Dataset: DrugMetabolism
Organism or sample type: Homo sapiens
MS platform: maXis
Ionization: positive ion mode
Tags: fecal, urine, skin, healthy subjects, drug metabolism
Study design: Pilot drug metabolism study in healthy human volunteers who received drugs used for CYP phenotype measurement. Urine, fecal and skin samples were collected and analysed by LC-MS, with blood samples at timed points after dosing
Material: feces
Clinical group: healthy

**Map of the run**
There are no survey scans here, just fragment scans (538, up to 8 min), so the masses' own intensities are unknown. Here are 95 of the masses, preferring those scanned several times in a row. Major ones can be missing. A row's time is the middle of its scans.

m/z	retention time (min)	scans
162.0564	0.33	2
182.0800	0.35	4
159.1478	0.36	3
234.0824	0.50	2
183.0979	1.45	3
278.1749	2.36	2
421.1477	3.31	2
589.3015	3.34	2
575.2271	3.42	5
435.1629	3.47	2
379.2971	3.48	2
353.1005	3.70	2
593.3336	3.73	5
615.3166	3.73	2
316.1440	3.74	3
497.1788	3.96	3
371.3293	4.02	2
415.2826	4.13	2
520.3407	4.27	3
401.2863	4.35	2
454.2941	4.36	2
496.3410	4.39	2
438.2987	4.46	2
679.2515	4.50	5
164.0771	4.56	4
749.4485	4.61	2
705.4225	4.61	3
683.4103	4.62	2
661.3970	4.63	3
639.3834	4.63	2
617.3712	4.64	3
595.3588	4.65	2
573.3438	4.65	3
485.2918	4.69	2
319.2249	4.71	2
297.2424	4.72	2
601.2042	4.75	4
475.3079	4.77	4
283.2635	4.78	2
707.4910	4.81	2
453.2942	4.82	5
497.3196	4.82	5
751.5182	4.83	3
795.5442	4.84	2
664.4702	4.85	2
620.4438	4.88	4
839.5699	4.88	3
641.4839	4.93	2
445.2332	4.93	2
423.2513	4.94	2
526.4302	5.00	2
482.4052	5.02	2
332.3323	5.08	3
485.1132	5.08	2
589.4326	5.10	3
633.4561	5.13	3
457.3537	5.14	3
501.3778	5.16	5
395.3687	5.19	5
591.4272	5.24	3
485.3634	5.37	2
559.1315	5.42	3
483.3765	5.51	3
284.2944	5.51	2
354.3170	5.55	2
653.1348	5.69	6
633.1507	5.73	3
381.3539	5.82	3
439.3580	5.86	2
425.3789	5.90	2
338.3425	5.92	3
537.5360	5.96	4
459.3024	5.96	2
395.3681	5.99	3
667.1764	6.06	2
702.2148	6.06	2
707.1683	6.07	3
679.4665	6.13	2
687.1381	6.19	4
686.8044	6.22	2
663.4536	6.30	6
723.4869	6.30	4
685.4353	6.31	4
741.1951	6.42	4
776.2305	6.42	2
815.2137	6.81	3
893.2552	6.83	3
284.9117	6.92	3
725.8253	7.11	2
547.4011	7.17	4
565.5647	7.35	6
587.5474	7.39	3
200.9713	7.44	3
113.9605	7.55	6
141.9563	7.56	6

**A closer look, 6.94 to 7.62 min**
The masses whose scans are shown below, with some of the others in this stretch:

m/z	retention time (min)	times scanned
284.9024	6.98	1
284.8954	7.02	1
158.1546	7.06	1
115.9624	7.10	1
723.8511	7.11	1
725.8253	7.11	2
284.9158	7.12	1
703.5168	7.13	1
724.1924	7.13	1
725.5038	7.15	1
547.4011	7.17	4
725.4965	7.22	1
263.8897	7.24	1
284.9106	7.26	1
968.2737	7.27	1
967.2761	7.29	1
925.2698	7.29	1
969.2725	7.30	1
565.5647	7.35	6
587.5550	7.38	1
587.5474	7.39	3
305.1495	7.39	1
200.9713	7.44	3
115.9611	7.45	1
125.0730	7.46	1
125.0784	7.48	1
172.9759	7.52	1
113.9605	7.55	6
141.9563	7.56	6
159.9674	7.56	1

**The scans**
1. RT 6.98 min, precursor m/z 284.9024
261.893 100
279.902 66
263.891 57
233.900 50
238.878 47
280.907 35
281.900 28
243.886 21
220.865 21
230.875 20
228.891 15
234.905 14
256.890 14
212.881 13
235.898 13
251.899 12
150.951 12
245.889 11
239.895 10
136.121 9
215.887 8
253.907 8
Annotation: Reads as inorganic or metal-containing ion.

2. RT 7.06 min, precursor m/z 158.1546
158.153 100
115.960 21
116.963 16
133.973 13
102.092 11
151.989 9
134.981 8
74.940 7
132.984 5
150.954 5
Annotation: Best ion formula, uncertain: C9H20NO+. This scan alone may not settle the call.

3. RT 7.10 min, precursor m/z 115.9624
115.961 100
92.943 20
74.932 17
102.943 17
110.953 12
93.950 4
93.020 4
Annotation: Reads as inorganic or metal-containing ion. This scan alone may not settle the call.

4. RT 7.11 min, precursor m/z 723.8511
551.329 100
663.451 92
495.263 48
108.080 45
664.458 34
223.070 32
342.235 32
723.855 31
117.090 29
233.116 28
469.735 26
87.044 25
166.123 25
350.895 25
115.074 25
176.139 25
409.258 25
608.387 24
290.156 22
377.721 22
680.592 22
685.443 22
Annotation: By mass alone: 166.123 C10H16NO+, 87.044 C4H7O2+. No confident formula. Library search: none.

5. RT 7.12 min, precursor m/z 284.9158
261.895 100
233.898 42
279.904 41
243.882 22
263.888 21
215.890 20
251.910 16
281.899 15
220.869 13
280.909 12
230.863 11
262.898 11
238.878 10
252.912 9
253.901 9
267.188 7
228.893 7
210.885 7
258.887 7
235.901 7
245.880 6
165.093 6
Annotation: Reads as inorganic or metal-containing ion. This scan alone may not settle the call.

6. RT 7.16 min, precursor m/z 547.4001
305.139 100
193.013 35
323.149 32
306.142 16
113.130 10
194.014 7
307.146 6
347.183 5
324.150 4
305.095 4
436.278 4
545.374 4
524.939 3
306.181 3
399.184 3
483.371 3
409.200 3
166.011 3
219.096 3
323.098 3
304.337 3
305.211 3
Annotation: C33H55O6+; most likely C33H54O6 as [M+H]+. No structure assigned. Likely class: Benzene and substituted derivatives.
Fragment ions:
  m/z 347.183 C20H27O5+
  m/z 323.149 C17H23O6+
  m/z 305.139 C17H21O5+
  m/z 193.013 C9H5O5+

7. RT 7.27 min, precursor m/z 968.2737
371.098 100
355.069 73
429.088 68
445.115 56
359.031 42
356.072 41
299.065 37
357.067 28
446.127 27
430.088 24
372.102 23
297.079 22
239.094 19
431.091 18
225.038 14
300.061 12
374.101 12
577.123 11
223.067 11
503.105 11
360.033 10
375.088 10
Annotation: Reads as siloxane background ion.

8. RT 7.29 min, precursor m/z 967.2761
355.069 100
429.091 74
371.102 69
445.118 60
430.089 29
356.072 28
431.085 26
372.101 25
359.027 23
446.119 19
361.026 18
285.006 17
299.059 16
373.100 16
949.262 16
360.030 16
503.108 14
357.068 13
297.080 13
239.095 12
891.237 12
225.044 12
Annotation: Reads as siloxane background ion. This scan alone may not settle the call.

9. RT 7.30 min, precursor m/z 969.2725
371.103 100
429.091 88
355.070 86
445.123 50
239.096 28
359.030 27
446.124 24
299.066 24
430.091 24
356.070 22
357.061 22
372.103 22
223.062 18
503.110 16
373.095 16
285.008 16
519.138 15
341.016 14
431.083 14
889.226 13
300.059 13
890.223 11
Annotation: Reads as siloxane background ion.

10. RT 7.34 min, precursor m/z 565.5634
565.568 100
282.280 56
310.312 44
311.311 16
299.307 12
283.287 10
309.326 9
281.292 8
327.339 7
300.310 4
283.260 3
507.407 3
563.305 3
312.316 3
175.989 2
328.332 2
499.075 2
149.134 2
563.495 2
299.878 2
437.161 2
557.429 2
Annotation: [M+H]+ of C36H72N2O2; probably N-[2-(hexadecanoylamino)ethyl]octadecanamide, CCCCCCCCCCCCCCCCCC(=O)NCCNC(=O)CCCCCCCCCCCCCCC or a near isomer. Likely class: Fatty Acyls.
Fragment ions:
  m/z 565.568 precursor
  m/z 327.339 C20H43N2O+
  m/z 310.312 C20H40NO+
  m/z 309.326 C20H41N2+
  m/z 299.307 C18H39N2O+
  m/z 283.260 C18H35O2+
  m/z 282.280 C18H36NO+
  m/z 281.292 C18H37N2+

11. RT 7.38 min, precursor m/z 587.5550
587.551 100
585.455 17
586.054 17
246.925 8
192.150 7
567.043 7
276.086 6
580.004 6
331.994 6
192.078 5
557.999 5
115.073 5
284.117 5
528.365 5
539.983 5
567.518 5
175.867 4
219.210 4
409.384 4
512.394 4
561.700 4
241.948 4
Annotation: Ion formula C36H72N2NaO2+; adduct and structure open. This ion alone may not settle the call.

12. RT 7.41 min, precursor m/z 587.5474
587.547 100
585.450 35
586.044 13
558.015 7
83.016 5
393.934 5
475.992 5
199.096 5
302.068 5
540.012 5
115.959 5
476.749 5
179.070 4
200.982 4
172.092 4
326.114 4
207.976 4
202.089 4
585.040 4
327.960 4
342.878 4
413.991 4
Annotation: Elutes with scan 10, and together they fit one molecule, C36H72N2O2, as [M+H]+ there and [M+Na]+ here. The ion is then C36H72N2NaO2+.

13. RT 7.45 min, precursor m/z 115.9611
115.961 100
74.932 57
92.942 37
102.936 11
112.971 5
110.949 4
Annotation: Reads as inorganic or metal-containing ion.

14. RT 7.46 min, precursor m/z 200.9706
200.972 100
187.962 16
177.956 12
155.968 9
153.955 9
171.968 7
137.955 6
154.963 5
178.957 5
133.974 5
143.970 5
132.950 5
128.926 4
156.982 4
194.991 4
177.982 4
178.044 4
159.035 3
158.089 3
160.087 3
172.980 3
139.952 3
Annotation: Reads as inorganic or metal-containing ion. This scan alone may not settle the call.

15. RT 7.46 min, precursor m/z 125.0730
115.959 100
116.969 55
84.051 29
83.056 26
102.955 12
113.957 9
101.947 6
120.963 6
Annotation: Reads as inorganic or metal-containing ion.

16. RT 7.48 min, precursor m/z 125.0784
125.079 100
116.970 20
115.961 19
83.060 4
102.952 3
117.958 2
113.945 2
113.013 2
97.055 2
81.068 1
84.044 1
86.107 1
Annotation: Reads as inorganic or metal-containing ion.

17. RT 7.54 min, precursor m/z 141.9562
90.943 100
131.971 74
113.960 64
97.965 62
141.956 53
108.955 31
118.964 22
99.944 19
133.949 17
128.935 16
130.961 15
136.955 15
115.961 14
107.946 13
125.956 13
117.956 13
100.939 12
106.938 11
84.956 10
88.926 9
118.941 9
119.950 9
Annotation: Reads as inorganic or metal-containing ion.

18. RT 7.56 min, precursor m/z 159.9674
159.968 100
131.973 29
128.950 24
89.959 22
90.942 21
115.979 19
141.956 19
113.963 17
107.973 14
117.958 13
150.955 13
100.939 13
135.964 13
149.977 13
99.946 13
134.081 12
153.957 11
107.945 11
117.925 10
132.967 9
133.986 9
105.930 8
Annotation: Reads as inorganic or metal-containing ion. This scan alone may not settle the call.

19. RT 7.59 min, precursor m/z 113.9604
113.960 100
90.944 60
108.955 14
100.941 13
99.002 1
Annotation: Reads as inorganic or metal-containing ion.

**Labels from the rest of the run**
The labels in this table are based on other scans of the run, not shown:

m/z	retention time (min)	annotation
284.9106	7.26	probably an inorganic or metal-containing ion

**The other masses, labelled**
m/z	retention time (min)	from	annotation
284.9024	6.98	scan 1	probably an inorganic or metal-containing ion
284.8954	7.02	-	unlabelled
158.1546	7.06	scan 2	tentatively C9H20NO+
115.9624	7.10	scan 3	probably an inorganic or metal-containing ion
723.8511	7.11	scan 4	unlabelled
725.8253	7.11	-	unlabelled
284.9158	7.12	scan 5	probably an inorganic or metal-containing ion
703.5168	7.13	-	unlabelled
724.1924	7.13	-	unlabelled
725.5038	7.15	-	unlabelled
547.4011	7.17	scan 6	probably C33H54O6 [M+H]+
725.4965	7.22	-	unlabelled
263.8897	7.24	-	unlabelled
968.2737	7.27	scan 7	probably a siloxane background ion
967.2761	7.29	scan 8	probably a siloxane background ion
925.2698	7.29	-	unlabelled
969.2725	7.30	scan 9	probably a siloxane background ion
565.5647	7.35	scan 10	likely N-[2-(hexadecanoylamino)ethyl]octadecanamide or an isomer, C36H72N2O2 [M+H]+, usually a lab contaminant
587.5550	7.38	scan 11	probably C36H72N2NaO2+
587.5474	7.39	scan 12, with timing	probably [M+Na]+ of the molecule that gives 565.5647 (likely N-[2-(hexadecanoylamino)ethyl]octadecanamide or an isomer), usually a lab contaminant
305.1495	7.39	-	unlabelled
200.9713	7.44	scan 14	probably an inorganic or metal-containing ion
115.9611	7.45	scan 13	probably an inorganic or metal-containing ion
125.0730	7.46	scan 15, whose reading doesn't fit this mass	unlabelled
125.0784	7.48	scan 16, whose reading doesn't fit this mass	unlabelled
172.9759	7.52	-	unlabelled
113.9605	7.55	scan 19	probably an inorganic or metal-containing ion
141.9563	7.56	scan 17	probably an inorganic or metal-containing ion
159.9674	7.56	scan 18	probably an inorganic or metal-containing ion

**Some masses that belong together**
- At 7.35 min, 2 masses probably come from one molecule, likely N-[2-(hexadecanoylamino)ethyl]octadecanamide or an isomer (C36H72N2O2), usually a lab contaminant: 565.5647 [M+H]+ and 587.5474 [M+Na]+.